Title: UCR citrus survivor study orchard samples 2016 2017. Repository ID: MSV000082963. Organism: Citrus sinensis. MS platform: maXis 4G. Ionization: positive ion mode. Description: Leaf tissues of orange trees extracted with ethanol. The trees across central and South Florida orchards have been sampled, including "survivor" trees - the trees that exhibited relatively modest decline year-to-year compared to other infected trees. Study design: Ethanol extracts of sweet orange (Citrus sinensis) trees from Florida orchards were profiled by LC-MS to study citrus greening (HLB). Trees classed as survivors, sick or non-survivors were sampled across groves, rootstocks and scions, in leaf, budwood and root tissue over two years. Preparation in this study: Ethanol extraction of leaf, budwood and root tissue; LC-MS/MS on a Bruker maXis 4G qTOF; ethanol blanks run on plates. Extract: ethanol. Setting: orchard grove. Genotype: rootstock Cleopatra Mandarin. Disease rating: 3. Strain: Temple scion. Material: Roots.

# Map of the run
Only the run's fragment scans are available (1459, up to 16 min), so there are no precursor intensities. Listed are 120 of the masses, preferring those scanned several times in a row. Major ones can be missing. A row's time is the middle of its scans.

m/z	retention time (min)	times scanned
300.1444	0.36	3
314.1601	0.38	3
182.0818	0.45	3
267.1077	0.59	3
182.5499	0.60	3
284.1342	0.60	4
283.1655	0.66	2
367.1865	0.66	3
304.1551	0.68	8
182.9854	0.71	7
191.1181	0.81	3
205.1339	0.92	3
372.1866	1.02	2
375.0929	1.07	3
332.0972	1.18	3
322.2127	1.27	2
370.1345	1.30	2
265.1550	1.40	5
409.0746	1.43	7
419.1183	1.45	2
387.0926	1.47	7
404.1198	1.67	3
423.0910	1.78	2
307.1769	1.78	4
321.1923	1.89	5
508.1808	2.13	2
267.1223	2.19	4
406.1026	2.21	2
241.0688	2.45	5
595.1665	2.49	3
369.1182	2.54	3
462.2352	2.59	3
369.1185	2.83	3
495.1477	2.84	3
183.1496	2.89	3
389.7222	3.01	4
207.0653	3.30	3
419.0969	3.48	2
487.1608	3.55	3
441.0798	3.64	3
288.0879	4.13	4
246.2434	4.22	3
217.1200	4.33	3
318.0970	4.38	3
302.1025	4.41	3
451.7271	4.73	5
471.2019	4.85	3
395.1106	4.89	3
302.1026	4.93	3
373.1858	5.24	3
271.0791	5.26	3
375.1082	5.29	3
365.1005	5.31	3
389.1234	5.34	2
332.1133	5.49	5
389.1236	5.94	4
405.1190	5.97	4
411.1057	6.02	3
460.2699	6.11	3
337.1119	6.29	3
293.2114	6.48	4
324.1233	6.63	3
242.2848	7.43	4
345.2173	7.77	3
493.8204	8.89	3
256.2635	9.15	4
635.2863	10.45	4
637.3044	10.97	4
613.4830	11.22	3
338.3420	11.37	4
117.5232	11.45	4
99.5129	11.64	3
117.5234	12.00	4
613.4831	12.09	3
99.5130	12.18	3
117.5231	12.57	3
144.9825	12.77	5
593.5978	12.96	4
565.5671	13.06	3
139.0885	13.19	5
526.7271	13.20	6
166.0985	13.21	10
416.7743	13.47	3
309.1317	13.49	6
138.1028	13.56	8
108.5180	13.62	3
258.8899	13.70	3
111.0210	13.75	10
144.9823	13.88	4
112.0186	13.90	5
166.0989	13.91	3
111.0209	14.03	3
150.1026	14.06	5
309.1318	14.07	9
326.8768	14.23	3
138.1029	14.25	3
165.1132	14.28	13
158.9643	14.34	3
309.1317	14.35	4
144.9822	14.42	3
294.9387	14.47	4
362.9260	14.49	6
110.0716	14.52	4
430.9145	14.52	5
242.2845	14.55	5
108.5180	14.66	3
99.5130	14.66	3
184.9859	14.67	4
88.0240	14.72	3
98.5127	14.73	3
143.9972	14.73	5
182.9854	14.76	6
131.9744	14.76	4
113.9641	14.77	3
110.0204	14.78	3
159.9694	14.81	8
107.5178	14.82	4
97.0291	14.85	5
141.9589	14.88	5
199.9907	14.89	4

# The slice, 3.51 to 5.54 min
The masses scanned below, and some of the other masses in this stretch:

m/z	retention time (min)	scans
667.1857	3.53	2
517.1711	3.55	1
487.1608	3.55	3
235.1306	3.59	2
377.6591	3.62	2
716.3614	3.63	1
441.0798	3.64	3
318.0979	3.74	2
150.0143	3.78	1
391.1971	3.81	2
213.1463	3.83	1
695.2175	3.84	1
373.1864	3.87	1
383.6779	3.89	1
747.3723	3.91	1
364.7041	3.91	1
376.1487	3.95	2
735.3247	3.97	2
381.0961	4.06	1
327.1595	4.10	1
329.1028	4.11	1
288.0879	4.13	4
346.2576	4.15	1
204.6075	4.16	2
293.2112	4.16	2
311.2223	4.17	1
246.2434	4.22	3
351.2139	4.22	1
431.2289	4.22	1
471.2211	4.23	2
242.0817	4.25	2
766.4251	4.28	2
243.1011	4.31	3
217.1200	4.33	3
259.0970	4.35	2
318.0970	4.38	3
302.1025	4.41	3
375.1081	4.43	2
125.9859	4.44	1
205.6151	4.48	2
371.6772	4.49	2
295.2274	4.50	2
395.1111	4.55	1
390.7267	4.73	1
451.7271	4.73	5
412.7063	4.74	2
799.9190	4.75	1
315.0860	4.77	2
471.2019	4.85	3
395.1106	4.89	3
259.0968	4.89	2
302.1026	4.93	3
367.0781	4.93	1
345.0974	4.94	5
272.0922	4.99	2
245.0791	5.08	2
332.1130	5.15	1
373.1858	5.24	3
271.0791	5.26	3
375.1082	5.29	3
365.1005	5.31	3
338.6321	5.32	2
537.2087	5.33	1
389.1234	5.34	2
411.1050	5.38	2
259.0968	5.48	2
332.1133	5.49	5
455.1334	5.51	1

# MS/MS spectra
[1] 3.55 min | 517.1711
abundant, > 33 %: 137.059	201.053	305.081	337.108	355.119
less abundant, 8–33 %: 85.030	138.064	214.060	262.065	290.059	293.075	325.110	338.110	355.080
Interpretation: The ion is C26H29O11+. Confidence 0.95.
Peaks:
137.059 C8H9O2+
305.081 C19H13O4+
325.110 C19H17O5+
337.108 C20H17O5+
355.080 C19H15O7+
355.119 C20H19O6+

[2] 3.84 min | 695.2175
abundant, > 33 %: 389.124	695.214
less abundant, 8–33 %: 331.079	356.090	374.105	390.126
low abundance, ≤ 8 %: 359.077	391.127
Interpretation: Tentative composition C32H39O17+. Confidence 0.58.
Peaks:
359.077 C18H15O8+
389.124 C20H21O8+
695.214 C32H39O17+ precursor
Ranked candidates for C32H38O17 [M+H]+:
COc1ccc(-c2oc3cc(OC)c(OC)c(OC)c3c(=O)c2OC2OC(COC(=O)CC(C)(O)CC(=O)O)C(O)C(O)C2O)cc1OC, p=0.07
COc1ccc(-c2oc3c(OC)c(OC)c(OC)c(OC)c3c(=O)c2OC2OC(COC(=O)CC(C)(O)CC(=O)O)C(O)C(O)C2O)cc1, p=0.03
none of these, p=0.90

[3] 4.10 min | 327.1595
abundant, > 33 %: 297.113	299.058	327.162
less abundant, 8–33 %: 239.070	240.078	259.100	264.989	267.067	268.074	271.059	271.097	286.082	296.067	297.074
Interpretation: Tentative composition C20H23O4+. Much of the strong signal is not assigned to this ion.

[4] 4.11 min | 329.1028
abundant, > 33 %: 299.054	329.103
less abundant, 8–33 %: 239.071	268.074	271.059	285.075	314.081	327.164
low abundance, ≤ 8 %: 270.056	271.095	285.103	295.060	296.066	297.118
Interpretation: Likely formula C18H16O6 ([M+H]+, ion C18H17O6+). Confidence 0.93. Likely class: Flavonoids.
Peaks:
239.071 C15H11O3+ loss of C3H6O3
271.059 C15H11O5+ loss of C3H6O
271.095 C16H15O4+ loss of C2H2O2
285.075 C16H13O5+ loss of C2H4O
295.060 C17H11O5+
299.054 C16H11O6+ loss of C2H6
329.103 C18H17O6+ precursor

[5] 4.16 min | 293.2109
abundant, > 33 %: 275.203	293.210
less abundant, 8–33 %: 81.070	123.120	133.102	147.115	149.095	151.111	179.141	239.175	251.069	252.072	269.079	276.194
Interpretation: The ion is C18H29O3+. Confidence 0.99.
Peaks:
81.070 C6H9+
133.102 C10H13+
149.095 C10H13O+
151.111 C10H15O+
275.203 C18H27O2+ loss of H2O
293.210 C18H29O3+ precursor

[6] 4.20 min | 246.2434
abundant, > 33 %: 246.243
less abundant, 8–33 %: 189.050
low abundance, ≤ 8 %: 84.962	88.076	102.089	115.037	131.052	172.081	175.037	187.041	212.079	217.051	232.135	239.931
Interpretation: Tentative composition C14H32NO2+.

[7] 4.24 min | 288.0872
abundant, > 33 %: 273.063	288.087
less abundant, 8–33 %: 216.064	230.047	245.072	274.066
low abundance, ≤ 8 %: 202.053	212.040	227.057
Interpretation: Tentative composition C15H14NO5+. This scan alone may not settle the call. Confidence 0.81.
Peaks:
230.047 C12H8NO4+ loss of C3H6O
288.087 C15H14NO5+ precursor

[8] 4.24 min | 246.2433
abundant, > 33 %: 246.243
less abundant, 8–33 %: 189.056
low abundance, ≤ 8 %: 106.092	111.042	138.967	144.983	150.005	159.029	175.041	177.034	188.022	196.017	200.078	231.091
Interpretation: The ion is C14H32NO2+. This scan alone may not settle the call.

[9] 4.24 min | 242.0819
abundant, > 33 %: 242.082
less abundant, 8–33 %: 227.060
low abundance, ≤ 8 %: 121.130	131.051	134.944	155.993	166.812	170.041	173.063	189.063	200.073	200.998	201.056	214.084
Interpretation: The ion is C14H12NO3+. This scan alone may not settle the call.

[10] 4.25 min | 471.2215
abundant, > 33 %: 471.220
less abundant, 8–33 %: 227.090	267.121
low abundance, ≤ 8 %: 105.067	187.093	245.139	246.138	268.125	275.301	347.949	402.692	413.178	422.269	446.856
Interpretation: Tentative composition C21H36NaO10+. Confidence 0.68.
Peaks:
187.093 C7H16NaO4+
471.220 C21H36NaO10+ precursor
Ranked candidates for C21H36O10 [M+Na]+:
CC(O)COC(=O)CCCCC(=O)OCC(C)OC(=O)CCCCC(=O)OCC(C)O (in silico), p=0.08
CC(COC(=O)CCCCC(=O)OCCCO)OC(=O)CCCCC(=O)OCCCO (in silico), p=0.04
none of these, p=0.88

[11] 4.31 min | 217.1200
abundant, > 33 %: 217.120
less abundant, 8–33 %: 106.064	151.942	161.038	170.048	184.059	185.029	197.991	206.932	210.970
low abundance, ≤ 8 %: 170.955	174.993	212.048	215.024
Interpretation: Tentative composition C12H18NaO2+. This ion alone may not settle the call.

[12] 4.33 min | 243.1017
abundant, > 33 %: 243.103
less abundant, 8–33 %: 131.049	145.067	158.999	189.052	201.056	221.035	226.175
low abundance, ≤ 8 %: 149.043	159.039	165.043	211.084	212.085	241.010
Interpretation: The ion is C15H15O3+.

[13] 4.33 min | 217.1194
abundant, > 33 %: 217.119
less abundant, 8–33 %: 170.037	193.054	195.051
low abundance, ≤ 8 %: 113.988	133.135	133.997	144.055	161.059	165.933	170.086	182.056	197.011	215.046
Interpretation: The ion is C12H18NaO2+. This ion alone may not settle the call.

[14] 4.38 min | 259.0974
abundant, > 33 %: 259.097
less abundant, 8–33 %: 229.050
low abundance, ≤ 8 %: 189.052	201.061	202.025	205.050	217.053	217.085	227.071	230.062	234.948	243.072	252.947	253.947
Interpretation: Tentative composition C15H15O4+.

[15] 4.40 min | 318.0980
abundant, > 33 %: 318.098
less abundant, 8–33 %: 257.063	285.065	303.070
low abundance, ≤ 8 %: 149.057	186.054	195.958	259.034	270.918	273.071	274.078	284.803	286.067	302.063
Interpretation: Tentative composition C16H16NO6+.

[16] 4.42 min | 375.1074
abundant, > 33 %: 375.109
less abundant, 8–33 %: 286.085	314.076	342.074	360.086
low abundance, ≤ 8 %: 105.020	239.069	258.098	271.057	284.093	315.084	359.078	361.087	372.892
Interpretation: Likely formula C19H18O8 ([M+H]+, ion C19H19O8+). Confidence 0.90. Likely class: Flavonoids.
Peaks:
105.020 C3H5O4+
239.069 C15H11O3+
315.084 C17H15O6+ loss of C2H4O2
359.078 C18H15O8+ loss of CH4
375.109 C19H19O8+ precursor

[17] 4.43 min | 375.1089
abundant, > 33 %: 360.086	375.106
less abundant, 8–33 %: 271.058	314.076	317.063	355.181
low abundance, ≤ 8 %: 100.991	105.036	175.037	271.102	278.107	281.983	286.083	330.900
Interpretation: The ion is C19H19O8+. This scan alone may not settle the call.

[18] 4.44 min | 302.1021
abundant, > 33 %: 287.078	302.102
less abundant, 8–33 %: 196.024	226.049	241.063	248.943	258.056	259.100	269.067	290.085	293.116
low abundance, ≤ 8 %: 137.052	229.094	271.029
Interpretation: Tentative composition C16H16NO5+.

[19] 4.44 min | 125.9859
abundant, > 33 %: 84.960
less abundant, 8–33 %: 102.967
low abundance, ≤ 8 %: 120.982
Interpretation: Likely calcium adduct ion: CaC3H4NO2+. Confidence 0.65.

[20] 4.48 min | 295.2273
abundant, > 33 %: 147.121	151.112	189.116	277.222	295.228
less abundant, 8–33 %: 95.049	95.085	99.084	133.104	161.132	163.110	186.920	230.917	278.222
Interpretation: The ion is C18H31O3+. Much of the strong signal is not assigned to this ion.

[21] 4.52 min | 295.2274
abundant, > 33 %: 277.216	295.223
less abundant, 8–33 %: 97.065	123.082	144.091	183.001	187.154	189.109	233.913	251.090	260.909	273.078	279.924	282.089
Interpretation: The ion is C18H31O3+.

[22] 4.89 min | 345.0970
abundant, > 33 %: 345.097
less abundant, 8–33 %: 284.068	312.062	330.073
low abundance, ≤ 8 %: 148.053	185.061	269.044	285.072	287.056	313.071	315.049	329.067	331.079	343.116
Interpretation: Likely formula C18H16O7 ([M+H]+, ion C18H17O7+). Confidence 1.00. Likely class: Flavonoids.
Peaks:
185.061 C12H9O2+
269.044 C15H9O5+ loss of C3H8O2
287.056 C15H11O6+ loss of C3H6O
313.071 C17H13O6+ loss of CH4O
315.049 C16H11O7+ loss of C2H6
329.067 C17H13O7+ loss of CH4
345.097 C18H17O7+ precursor
Ranked candidates for C18H16O7 [M+H]+:
Cirsilineol, COc1cc(-c2cc(=O)c3c(O)c(OC)c(OC)cc3o2)ccc1O, p=0.50
Eupatorin, COc1ccc(-c2cc(=O)c3c(O)c(OC)c(OC)cc3o2)cc1O, p=0.31
none of these, p=0.19

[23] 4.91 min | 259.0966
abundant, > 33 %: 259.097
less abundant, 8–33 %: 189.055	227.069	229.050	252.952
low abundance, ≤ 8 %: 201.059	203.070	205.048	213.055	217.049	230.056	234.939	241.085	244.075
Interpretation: The ion is C15H15O4+. Confidence 0.99.
Peaks:
189.055 C11H9O3+ loss of C4H6O
203.070 C12H11O3+ loss of C3H4O
205.048 C11H9O4+ loss of C4H6
213.055 C13H9O3+ loss of C2H6O
217.049 C12H9O4+ loss of C3H6
227.069 C14H11O3+ loss of CH4O
229.050 C13H9O4+ loss of C2H6
241.085 C15H13O3+ loss of H2O
259.097 C15H15O4+ precursor
Ranked candidates for C15H14O4 [M+H]+:
4-methoxy-8,8-dimethylpyrano[2,3-f]chromen-2-one, COc1cc(=O)oc2c3c(ccc12)OC(C)(C)C=C3, p=0.05
Alloxanthoxyletin, COc1cc2oc(=O)ccc2c2c1C=CC(C)(C)O2, p=0.04
Xanthoxyletin, COc1c2c(cc3oc(=O)ccc13)OC(C)(C)C=C2, p=0.04
5-Methoxyseselin, COc1cc2c(c3oc(=O)ccc13)C=CC(C)(C)O2, p=0.03
none of these, p=0.84

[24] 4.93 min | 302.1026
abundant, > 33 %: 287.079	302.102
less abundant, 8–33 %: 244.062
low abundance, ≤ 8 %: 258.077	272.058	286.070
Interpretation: Likely formula C16H15NO5 ([M+H]+, ion C16H16NO5+). Confidence 0.95.
Peaks:
244.062 C13H10NO4+ loss of C3H6O
258.077 C14H12NO4+ loss of C2H4O
286.070 C15H12NO5+ loss of CH4
302.102 C16H16NO5+ precursor
Ranked candidates for C16H15NO5 [M+H]+:
Citpressine I, COc1cc(O)c2c(=O)c3ccc(O)c(OC)c3n(C)c2c1, p=0.32
grandisine I, COc1cc(O)c2c(=O)c3ccc(OC)c(O)c3n(C)c2c1, p=0.09
none of these, p=0.59

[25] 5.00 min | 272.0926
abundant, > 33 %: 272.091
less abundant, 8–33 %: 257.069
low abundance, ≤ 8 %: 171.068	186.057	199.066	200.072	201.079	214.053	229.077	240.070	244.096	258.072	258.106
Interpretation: Likely formula C15H13NO4 ([M+H]+, ion C15H14NO4+). Confidence 0.94.
Peaks:
186.057 C11H8NO2+ loss of C4H6O2
200.072 C12H10NO2+ loss of C3H4O2
244.096 C14H14NO3+ loss of CO
272.091 C15H14NO4+ precursor
Ranked candidates for C15H13NO4 [M+H]+:
6,8-dimethoxy-3-methyl-9H-carbazole-1,4-dione, COc1cc(OC)c2[nH]c3c(c2c1)C(=O)C(C)=CC3=O, p=0.10
5,7-dimethoxy-3-methyl-9H-carbazole-1,4-dione, COc1cc(OC)c2c3c([nH]c2c1)C(=O)C=C(C)C3=O, p=0.07
3,6-dimethoxy-2-methyl-9H-carbazole-1,4-dione, COC1=C(C)C(=O)c2[nH]c3ccc(OC)cc3c2C1=O, p=0.04
8-hydroxy-3,7-dimethoxy-4-methylindeno[1,2-b]pyridin-5-one, COc1cc2c(cc1O)-c1ncc(OC)c(C)c1C2=O, p=0.03
none of these, p=0.76

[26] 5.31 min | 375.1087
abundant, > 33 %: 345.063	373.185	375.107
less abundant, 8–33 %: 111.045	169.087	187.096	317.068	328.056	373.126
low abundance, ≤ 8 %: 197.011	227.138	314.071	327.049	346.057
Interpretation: Likely formula C19H18O8 ([M+H]+, ion C19H19O8+). Confidence 0.95. Likely class: Flavonoids.
Peaks:
111.045 C6H7O2+
169.087 C9H13O3+
317.068 C16H13O7+ loss of C3H6O
327.049 C17H11O7+
345.063 C17H13O8+ loss of C2H6
375.107 C19H19O8+ precursor

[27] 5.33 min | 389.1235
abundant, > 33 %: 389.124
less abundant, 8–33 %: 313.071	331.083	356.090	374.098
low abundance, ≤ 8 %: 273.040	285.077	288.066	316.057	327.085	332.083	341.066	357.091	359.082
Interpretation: C20H20O8, [M+H]+: Artemetin or an isomer (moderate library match). c1cc(-c2oc3cc(OC)c(OC)c(O)c3c(=O)c2OC)cc(OC)c1OC.
Peaks:
273.040 C14H9O6+
285.077 C16H13O5+
313.071 C17H13O6+ loss of C3H8O2
327.085 C18H15O6+ loss of C2H6O2
331.083 C17H15O7+ loss of C3H6O
341.066 C18H13O7+
389.124 C20H21O8+ precursor

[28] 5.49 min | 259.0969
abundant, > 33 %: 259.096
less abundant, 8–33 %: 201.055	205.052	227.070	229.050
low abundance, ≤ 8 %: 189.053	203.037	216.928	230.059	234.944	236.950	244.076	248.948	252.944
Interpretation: The ion is C15H15O4+. Confidence 0.98.
Peaks:
201.055 C12H9O3+ loss of C3H6O
205.052 C11H9O4+ loss of C4H6
227.070 C14H11O3+ loss of CH4O
229.050 C13H9O4+ loss of C2H6
259.096 C15H15O4+ precursor
Ranked candidates for C15H14O4 [M+H]+:
4-methoxy-8,8-dimethylpyrano[2,3-f]chromen-2-one, COc1cc(=O)oc2c3c(ccc12)OC(C)(C)C=C3, p=0.07
Xanthoxyletin, COc1c2c(cc3oc(=O)ccc13)OC(C)(C)C=C2, p=0.07
5-Methoxyseselin, COc1cc2c(c3oc(=O)ccc13)C=CC(C)(C)O2, p=0.03
none of these, p=0.83

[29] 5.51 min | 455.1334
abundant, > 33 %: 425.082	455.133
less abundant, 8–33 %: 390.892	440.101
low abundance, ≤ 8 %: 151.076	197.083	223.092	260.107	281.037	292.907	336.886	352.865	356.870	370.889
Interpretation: Tentative composition C22H24NaO9+. This scan alone may not settle the call.

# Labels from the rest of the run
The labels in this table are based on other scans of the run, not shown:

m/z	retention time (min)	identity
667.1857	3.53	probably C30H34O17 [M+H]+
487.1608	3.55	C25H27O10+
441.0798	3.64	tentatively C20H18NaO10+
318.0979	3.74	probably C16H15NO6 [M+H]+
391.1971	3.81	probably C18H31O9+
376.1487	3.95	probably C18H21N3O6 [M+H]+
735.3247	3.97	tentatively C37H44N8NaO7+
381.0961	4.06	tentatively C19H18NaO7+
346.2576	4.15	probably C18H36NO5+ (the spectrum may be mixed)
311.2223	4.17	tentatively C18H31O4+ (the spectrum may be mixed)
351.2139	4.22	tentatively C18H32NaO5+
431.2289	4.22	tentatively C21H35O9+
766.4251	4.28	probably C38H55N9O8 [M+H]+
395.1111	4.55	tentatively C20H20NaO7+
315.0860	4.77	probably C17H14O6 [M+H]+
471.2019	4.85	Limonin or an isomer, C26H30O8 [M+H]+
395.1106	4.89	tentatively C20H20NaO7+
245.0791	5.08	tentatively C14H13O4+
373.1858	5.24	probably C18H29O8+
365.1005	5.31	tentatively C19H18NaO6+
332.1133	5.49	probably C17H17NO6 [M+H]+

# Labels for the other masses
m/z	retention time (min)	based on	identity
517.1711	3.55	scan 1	C26H29O11+
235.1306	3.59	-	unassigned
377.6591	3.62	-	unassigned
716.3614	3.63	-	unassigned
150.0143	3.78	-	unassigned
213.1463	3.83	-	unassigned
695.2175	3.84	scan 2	tentatively C32H39O17+
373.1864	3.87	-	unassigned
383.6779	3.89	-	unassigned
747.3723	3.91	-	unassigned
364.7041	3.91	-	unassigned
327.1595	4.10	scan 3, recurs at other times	tentatively C20H23O4+ (the spectrum may be mixed) (perhaps background, or a peak's tail)
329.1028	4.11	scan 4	probably C18H16O6 [M+H]+
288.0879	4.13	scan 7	tentatively C15H14NO5+
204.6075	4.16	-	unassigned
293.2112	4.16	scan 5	C18H29O3+
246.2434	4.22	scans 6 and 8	tentatively C14H32NO2+
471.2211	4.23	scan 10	tentatively C21H36NaO10+
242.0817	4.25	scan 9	probably C14H12NO3+
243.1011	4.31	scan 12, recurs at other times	probably C15H15O3+ (perhaps background, or a peak's tail)
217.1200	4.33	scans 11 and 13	tentatively C12H18NaO2+
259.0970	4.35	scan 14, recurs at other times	tentatively C15H15O4+ (perhaps background, or a peak's tail)
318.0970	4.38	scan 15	tentatively C16H16NO6+
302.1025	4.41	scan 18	tentatively C16H16NO5+
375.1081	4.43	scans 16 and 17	probably C19H18O8 [M+H]+
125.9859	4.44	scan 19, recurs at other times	probably a calcium adduct ion (perhaps background, or a peak's tail)
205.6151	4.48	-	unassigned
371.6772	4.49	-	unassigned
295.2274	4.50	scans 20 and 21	probably C18H31O3+ (the spectrum may be mixed)
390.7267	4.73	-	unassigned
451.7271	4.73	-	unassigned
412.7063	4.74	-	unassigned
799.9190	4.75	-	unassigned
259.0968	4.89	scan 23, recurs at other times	C15H15O4+ (perhaps background, or a peak's tail)
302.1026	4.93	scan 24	probably C16H15NO5 [M+H]+
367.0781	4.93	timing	probably [M+Na]+ of the molecule that gives 345.0974 (C18H16O7)
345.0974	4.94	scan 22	probably C18H16O7 [M+H]+
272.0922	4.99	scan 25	probably C15H13NO4 [M+H]+
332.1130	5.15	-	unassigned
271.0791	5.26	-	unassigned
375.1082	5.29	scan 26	probably C19H18O8 [M+H]+
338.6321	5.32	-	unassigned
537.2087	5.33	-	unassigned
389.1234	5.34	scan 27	tentatively Artemetin or an isomer, C20H20O8 [M+H]+
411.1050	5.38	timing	probably [M+Na]+ of the molecule that gives 389.1234 (tentatively Artemetin or an isomer)
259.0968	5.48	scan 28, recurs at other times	C15H15O4+ (perhaps background, or a peak's tail)
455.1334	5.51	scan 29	tentatively C22H24NaO9+

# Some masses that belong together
- At 4.94 min, 2 masses probably come from one molecule, C18H16O7: 345.0974 [M+H]+ and 367.0781 [M+Na]+.
- At 5.34 min, 2 masses probably come from one molecule, tentatively Artemetin or an isomer (C20H20O8): 389.1234 [M+H]+ and 411.1050 [M+Na]+.